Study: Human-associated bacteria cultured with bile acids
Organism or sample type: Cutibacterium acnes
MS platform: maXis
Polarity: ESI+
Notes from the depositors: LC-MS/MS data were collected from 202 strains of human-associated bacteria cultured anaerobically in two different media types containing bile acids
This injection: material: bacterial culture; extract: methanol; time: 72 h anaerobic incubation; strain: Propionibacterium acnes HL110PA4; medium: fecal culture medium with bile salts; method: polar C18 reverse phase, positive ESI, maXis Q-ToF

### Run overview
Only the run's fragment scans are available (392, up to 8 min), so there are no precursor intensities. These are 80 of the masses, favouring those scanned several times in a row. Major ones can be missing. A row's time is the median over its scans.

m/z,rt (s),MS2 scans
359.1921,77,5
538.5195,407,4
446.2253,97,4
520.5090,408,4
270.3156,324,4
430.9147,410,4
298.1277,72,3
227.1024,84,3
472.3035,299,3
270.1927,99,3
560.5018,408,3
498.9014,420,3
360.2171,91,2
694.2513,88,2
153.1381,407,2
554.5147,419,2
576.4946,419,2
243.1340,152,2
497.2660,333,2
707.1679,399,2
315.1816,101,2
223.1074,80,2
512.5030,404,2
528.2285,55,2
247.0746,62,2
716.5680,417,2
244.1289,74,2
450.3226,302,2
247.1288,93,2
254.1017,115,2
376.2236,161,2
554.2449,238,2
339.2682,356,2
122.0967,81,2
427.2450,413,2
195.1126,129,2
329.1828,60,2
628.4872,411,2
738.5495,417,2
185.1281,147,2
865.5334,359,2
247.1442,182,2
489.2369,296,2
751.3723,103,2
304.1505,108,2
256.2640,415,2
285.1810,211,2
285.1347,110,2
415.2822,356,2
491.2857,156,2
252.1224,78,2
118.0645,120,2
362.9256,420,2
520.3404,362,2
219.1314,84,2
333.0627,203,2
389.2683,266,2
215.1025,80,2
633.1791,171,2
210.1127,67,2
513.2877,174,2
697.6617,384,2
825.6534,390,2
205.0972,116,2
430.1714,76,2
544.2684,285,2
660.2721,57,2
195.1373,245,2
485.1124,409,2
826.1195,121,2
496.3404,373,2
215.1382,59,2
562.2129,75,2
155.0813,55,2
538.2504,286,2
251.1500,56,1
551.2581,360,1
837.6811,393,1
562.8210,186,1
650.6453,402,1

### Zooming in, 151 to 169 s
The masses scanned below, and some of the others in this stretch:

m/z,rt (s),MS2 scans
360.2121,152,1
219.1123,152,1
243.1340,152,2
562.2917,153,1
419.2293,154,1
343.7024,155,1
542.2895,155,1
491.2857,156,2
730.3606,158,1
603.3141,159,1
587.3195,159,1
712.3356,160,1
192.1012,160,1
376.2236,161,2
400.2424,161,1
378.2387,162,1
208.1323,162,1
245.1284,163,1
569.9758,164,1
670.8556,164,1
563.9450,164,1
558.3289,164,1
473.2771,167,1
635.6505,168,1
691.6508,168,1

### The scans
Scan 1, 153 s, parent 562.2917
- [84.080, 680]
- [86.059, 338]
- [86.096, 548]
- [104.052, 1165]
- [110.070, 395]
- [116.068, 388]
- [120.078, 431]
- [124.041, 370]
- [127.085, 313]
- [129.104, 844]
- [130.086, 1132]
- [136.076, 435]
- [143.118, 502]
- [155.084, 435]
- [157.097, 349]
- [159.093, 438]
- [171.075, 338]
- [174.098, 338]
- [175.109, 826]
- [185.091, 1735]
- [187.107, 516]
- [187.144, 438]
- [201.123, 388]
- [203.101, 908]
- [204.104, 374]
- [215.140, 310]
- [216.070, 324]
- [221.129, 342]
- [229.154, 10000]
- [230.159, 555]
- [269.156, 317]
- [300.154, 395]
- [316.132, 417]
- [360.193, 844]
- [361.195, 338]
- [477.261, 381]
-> C24H44N5O8S+; most likely C24H43N5O8S as [M+H]+. No structure assigned. Estimated probability 0.85.
Peak assignments:
  360.193 C16H30N3O4S+
  316.132 C13H22N3O4S+
  229.154 C11H21N2O3+
  203.101 C8H15N2O4+
  187.144 C9H19N2O2+
  187.107 C8H15N2O3+
  185.091 C8H13N2O3+
  143.118 C7H15N2O+
  136.076 C8H10NO+
  130.086 C6H12NO2+
  104.052 C4H10NS+
  86.096 C5H12N+
  84.080 C5H10N+

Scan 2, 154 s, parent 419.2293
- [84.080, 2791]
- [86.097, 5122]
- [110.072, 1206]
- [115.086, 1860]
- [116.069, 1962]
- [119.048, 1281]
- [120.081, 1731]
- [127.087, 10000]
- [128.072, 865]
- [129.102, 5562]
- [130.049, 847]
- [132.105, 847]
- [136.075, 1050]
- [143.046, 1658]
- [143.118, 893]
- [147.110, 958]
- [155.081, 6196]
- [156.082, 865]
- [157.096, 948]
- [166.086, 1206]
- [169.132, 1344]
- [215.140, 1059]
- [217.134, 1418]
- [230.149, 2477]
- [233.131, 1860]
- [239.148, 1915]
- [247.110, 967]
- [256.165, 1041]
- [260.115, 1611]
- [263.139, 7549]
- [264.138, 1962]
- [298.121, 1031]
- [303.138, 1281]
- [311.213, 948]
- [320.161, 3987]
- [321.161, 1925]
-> Tentative composition C21H31N4O5+. Estimated probability 0.56.
Peak assignments:
  321.161 C20H21N2O2+
  320.161 C16H22N3O4+ (loss of C5H9NO)
  311.213 C20H27N2O+ (loss of CH4N2O4)
  298.121 C18H18O4+•
  264.138 C18H18NO+
  263.139 C14H19N2O3+ (loss of C7H12N2O2)
  260.115 C14H16N2O3+•
  256.165 C12H22N3O3+ (loss of C9H9NO2)
  247.110 C18H15O+
  230.149 C10H20N3O3+ (loss of C11H11NO2)
  217.134 C13H17N2O+
  215.140 C10H19N2O3+
  166.086 C9H12NO2+
  157.096 C7H13N2O2+
  155.081 C7H11N2O2+
  143.118 C7H15N2O+
  136.075 C8H10NO+
  130.049 C5H8NO3+
  129.102 C6H13N2O+
  127.087 C6H11N2O+
  120.081 C8H10N+
  115.086 C5H11N2O+
  110.072 C5H8N3+
  86.097 C5H12N+
  84.080 C5H10N+

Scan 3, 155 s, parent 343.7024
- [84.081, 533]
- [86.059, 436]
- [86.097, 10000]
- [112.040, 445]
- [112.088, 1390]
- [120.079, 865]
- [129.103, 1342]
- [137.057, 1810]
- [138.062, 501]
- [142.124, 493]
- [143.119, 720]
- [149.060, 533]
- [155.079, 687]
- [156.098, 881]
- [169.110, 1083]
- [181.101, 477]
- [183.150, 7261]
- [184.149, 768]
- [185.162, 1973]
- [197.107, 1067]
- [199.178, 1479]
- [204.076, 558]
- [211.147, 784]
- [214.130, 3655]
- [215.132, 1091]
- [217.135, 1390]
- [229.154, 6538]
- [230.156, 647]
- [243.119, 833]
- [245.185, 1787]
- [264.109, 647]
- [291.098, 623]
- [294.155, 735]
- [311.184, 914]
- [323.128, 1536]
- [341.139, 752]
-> Fragments with one fitting formula: 129.103 C6H13N2O+, 86.097 C5H12N+, 84.081 C5H10N+. Often a marker: 86.097 (leucine or isoleucine immonium); isomers are possible.

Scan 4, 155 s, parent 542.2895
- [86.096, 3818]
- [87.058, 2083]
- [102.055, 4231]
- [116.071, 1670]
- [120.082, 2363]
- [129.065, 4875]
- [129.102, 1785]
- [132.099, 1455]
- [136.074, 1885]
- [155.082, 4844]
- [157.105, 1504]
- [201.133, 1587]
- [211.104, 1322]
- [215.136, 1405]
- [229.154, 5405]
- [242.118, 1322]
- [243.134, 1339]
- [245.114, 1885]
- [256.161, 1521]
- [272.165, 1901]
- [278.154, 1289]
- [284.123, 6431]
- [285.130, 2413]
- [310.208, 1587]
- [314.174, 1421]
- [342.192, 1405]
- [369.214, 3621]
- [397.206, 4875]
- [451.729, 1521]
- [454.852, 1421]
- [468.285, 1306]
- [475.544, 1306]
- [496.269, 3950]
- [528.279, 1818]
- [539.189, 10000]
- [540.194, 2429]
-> Fragments with one fitting formula: 129.065 C5H9N2O2+, 116.071 C5H10NO2+, 102.055 C4H8NO2+, 86.096 C5H12N+. Often a marker: 86.096 (leucine or isoleucine immonium); isomers are possible.

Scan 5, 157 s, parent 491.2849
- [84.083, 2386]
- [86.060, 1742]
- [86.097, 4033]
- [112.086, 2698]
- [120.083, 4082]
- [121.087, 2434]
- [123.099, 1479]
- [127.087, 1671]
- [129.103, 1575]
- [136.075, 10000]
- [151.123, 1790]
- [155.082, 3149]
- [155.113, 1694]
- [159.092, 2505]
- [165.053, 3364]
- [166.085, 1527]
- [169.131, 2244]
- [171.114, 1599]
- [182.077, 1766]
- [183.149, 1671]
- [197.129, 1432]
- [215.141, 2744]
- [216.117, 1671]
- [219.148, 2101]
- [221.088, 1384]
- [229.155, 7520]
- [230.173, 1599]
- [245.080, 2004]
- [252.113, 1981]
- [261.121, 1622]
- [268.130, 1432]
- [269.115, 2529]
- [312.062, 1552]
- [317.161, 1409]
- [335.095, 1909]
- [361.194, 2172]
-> C25H39N4O6+; most likely C25H38N4O6 as [M+H]+. No structure assigned. This scan alone may not settle the call. Estimated probability 0.71.
Ranked candidates for C25H38N4O6 [M+H]+:
  0.18 tyrosyl-l-valyl-l-prolyl-l-leucine, CC(C)CC(NC(=O)C1CCCN1C(=O)C(NC(=O)C(N)Cc1ccc(O)cc1)C(C)C)C(=O)O
  0.03 CCC(C)C(NC(=O)C1CCCN1C(=O)C(NC(=O)C(N)Cc1ccc(O)cc1)C(C)C)C(=O)O (in silico)
  0.79 none of these
Peak assignments:
  317.161 C16H21N4O3+ (loss of C9H18O3)
  268.130 C12H18N3O4+
  252.113 C15H14N3O+
  245.080 C14H13O4+
  229.155 C11H21N2O3+
  221.088 C6H13N4O5+
  219.148 C13H19N2O+
  215.141 C13H17N3+•
  197.129 C10H17N2O2+
  183.149 C10H19N2O+
  182.077 C4H12N3O5+
  166.085 C7H10N4O+•
  165.053 C7H7N3O2+•
  159.092 C10H11N2+
  151.123 C9H15N2+
  136.075 C8H10NO+
  129.103 C6H13N2O+
  112.086 C5H10N3+
  86.097 C5H12N+
  86.060 C4H8NO+

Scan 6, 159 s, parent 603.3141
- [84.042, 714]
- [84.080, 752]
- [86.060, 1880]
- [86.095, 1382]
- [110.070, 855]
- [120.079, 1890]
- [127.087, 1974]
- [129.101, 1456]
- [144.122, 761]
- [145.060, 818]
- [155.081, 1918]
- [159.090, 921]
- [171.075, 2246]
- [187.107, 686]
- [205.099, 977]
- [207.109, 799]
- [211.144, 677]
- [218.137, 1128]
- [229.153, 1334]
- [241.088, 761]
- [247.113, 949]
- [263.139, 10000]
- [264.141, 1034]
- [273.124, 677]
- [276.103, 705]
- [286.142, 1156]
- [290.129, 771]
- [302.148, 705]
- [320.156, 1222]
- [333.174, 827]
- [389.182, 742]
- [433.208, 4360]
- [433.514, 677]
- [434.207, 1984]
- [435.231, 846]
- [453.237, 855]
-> C29H43N6O8+; most likely C29H42N6O8 as [M+H]+. No structure assigned. This scan alone may not settle the call. Estimated probability 0.92.
Peak assignments:
  433.208 C21H29N4O6+ (loss of C8H14N2O2)
  389.182 C19H25N4O5+
  333.174 C8H25N6O8+
  320.156 C11H22N5O6+
  276.103 C18H14NO2+
  273.124 C15H17N2O3+
  263.139 C14H19N2O3+
  247.113 C7H15N6O4+
  229.153 C11H21N2O3+
  211.144 C11H19N2O2+
  207.109 C6H15N4O4+
  187.107 C8H15N2O3+
  171.075 C5H9N5O2+•
  155.081 C7H11N2O2+
  145.060 C5H9N2O3+
  127.087 C6H11N2O+
  86.095 C5H12N+
  86.060 C4H8NO+
  84.080 C5H10N+

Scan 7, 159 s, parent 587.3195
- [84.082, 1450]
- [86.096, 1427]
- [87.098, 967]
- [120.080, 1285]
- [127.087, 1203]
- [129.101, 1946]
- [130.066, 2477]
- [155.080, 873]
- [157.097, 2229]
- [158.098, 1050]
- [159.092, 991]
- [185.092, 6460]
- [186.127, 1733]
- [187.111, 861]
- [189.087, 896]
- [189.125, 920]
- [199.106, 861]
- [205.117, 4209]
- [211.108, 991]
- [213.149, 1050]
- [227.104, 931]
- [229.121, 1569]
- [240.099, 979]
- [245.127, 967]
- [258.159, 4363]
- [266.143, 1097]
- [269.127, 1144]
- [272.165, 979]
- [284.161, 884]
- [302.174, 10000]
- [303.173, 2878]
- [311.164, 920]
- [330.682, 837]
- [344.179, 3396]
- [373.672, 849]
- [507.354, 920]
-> C29H43N6O7+; most likely C29H42N6O7 as [M+H]+. No structure assigned. This scan alone may not settle the call. Estimated probability 0.80.
Peak assignments:
  311.164 C20H23O3+
  303.173 C22H23O+
  302.174 C18H24NO3+
  284.161 C13H22N3O4+
  272.165 C17H22NO2+
  269.127 C16H17N2O2+
  266.143 C17H18N2O+•
  258.159 C15H20N3O+
  213.149 C12H21O3+
  211.108 C10H15N2O3+
  189.087 C7H13N2O4+
  187.111 C13H15O+
  186.127 C13H16N+
  185.092 C8H13N2O3+
  159.092 C10H11N2+
  157.097 C7H13N2O2+
  130.066 C9H8N+
  127.087 C6H11N2O+
  120.080 C8H10N+
  86.096 C5H12N+

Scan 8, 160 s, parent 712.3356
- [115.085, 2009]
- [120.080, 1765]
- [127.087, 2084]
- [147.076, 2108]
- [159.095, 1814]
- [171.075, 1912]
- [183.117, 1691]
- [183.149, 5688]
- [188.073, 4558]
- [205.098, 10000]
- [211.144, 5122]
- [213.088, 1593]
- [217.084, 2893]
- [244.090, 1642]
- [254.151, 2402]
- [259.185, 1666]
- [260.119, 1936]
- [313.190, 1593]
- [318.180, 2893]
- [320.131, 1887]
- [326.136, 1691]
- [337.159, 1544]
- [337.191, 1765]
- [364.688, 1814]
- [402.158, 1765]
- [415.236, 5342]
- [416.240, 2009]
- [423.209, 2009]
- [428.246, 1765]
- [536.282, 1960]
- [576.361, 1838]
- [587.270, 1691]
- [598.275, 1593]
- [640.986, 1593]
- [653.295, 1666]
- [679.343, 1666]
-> Fragments with one fitting formula: 147.076 C5H11N2O3+, 127.087 C6H11N2O+, 120.080 C8H10N+. Often a marker: 120.080 (phenylalanine immonium); isomers are possible.

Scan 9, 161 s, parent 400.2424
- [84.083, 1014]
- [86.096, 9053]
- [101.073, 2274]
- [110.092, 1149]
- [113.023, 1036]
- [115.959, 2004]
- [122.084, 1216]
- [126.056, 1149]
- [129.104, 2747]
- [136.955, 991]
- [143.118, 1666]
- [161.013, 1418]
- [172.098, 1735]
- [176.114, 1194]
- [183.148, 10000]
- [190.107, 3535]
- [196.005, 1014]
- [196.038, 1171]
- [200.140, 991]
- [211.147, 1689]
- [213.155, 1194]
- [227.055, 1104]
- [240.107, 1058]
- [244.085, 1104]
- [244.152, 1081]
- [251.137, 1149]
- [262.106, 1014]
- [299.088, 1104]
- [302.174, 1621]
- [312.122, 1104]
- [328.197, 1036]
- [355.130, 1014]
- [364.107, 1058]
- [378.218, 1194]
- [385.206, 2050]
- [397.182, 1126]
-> Tentative composition C19H34N3O6+. This scan alone may not settle the call. Estimated probability 0.74.
Ranked candidates for C19H33N3O6 [M+H]+:
  0.13 COC(=O)CNC(=O)C(CC(C)C)NC(=O)C1CCCN1C(=O)OC(C)(C)C
  0.87 none of these
Peak assignments:
  302.174 C18H24NO3+
  227.055 C10H11O6+ (loss of C9H23N3)
  211.147 C16H19+
  200.140 C9H18N3O2+
  190.107 C8H16NO4+
  183.148 C10H19N2O+
  172.098 C11H12N2+•
  143.118 C7H15N2O+
  122.084 C7H10N2+•
  113.023 C5H5O3+
  86.096 C5H12N+

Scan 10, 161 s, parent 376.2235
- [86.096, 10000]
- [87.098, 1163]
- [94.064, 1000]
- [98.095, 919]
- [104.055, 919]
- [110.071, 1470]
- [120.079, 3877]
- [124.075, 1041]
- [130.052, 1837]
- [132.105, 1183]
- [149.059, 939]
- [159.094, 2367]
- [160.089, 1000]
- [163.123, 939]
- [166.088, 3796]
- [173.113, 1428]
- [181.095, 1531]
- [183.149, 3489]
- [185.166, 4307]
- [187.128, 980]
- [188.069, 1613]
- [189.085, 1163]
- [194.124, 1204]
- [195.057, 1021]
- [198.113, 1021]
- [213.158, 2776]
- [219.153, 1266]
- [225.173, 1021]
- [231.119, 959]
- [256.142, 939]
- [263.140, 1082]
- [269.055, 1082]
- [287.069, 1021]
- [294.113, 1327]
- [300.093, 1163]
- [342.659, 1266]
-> Tentative composition C20H30N3O4+.

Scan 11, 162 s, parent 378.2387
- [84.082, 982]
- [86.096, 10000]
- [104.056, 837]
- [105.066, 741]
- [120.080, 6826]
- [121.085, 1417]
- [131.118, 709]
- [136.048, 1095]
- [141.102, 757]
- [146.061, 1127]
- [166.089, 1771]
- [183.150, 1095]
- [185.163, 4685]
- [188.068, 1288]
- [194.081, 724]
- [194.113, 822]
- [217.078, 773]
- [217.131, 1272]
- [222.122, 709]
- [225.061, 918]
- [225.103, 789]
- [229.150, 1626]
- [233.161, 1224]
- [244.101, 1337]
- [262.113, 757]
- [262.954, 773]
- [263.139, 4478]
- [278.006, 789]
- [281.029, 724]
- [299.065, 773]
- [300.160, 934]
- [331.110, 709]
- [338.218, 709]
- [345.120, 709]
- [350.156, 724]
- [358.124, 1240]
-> C20H32N3O4+; most likely C20H31N3O4 as [M+H]+. No structure assigned.

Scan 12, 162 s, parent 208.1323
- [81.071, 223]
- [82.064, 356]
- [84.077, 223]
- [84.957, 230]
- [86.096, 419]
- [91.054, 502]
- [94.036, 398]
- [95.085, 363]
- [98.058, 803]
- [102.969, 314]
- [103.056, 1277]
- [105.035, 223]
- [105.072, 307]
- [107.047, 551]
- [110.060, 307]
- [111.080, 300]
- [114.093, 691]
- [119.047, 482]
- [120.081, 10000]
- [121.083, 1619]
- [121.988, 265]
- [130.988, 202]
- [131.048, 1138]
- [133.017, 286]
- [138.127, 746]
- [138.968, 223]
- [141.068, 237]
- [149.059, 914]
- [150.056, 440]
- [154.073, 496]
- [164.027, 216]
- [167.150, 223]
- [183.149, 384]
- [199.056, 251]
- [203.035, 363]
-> Ion formula C12H18NO2+; adduct and structure open. Estimated probability 0.97. Class: Carboxylic acids and derivatives. This scan alone may not settle the call.
Peak assignments:
  149.059 C9H9O2+ (loss of C3H9N)
  138.127 C9H16N+ (loss of C3H2O2)
  131.048 C9H7O+
  120.081 C8H10N+ (loss of C4H8O2)
  91.054 C7H7+ (loss of C5H11NO2)
  86.096 C5H12N+ (loss of C7H6O2)

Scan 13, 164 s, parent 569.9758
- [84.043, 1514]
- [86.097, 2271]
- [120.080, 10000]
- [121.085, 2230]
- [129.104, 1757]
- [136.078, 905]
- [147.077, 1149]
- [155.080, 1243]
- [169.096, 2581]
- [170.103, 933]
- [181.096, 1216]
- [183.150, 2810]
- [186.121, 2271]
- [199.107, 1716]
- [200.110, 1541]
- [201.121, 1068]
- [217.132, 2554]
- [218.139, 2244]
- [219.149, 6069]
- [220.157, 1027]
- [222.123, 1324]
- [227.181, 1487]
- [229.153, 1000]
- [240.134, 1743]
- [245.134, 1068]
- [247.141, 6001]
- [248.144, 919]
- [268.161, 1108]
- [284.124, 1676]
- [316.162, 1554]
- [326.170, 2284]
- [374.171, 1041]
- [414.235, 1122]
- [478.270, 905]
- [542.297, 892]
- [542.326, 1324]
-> Fragments with one fitting formula: 120.080 C8H10N+, 86.097 C5H12N+. Often a marker: 120.080 (phenylalanine immonium), 86.097 (leucine or isoleucine immonium); isomers are possible.

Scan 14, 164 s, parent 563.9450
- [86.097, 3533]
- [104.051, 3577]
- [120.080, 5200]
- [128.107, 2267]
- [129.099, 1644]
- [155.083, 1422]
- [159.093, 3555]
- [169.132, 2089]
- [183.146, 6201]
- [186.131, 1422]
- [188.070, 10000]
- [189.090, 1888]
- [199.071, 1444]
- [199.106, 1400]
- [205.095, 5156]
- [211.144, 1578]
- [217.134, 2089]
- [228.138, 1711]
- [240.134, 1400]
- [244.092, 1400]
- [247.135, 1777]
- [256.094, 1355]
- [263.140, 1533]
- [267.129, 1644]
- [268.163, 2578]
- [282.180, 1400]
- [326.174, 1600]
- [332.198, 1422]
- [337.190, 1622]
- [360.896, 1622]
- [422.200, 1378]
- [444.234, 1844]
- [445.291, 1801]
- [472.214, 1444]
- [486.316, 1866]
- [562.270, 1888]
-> Fragments with one fitting formula: 128.107 C7H14NO+, 120.080 C8H10N+, 86.097 C5H12N+. Often a marker: 120.080 (phenylalanine immonium), 86.097 (leucine or isoleucine immonium); isomers are possible.

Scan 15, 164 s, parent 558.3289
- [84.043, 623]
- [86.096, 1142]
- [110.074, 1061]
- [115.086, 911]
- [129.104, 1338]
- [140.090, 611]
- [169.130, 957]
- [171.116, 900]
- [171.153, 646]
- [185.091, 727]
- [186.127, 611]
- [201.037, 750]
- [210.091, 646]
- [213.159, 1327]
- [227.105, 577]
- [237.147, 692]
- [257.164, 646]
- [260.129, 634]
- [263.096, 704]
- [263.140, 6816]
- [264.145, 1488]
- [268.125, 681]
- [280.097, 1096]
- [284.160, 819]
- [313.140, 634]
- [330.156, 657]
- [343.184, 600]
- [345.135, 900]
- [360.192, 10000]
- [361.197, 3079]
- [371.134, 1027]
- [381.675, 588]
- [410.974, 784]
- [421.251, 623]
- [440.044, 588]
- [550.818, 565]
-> Tentative composition C29H44N5O6+. Estimated probability 0.76.
Peak assignments:
  371.134 C18H19N4O5+ (loss of C11H25NO)
  360.192 C19H26N3O4+ (loss of C10H18N2O2)
  330.156 C16H20N5O3+
  313.140 C14H21N2O6+
  284.160 C13H22N3O4+
  280.097 C17H14NO3+
  268.125 C7H18N5O6+
  263.140 C14H19N2O3+
  260.129 C15H18NO3+
  257.164 C16H21N2O+
  237.147 C14H21O3+
  213.159 C11H21N2O2+
  210.091 C14H12NO+
  186.127 C13H16N+
  171.116 C13H15+
  115.086 C5H11N2O+
  86.096 C5H12N+

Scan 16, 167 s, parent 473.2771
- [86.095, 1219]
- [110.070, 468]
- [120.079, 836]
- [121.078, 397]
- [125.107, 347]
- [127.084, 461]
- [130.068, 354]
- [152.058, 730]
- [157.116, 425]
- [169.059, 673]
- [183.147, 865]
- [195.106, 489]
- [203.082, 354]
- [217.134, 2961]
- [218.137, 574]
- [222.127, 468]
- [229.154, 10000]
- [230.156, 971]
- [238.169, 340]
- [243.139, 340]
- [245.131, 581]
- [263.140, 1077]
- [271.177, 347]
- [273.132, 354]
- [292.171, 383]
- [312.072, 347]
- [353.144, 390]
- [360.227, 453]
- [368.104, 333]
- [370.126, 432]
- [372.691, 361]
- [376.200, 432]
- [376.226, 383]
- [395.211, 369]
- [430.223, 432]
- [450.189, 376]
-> Tentative composition C25H37N4O5+. This scan alone may not settle the call. Estimated probability 0.76.
Peak assignments:
  376.200 C23H26N3O2+
  360.227 C20H30N3O3+ (loss of C5H7NO2)
  263.140 C14H19N2O3+
  245.131 C19H17+
  229.154 C11H21N2O3+
  222.127 C16H16N+
  217.134 C13H17N2O+

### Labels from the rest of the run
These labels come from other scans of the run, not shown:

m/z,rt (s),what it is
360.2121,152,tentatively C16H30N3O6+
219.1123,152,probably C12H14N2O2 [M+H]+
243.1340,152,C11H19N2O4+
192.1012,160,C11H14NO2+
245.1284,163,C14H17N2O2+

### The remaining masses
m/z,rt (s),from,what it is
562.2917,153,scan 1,probably C24H43N5O8S [M+H]+
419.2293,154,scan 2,tentatively C21H31N4O5+
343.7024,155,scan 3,unlabelled
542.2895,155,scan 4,unlabelled
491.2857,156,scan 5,probably C25H38N4O6 [M+H]+
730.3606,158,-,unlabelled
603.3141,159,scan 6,probably C29H42N6O8 [M+H]+
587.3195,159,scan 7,probably C29H42N6O7 [M+H]+
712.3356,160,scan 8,unlabelled
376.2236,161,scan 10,tentatively C20H30N3O4+
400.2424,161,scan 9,tentatively C19H34N3O6+
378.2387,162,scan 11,probably C20H31N3O4 [M+H]+
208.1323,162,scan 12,probably C12H18NO2+
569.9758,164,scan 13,unlabelled
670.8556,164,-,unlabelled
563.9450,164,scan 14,unlabelled
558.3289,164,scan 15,tentatively C29H44N5O6+
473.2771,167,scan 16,tentatively C25H37N4O5+
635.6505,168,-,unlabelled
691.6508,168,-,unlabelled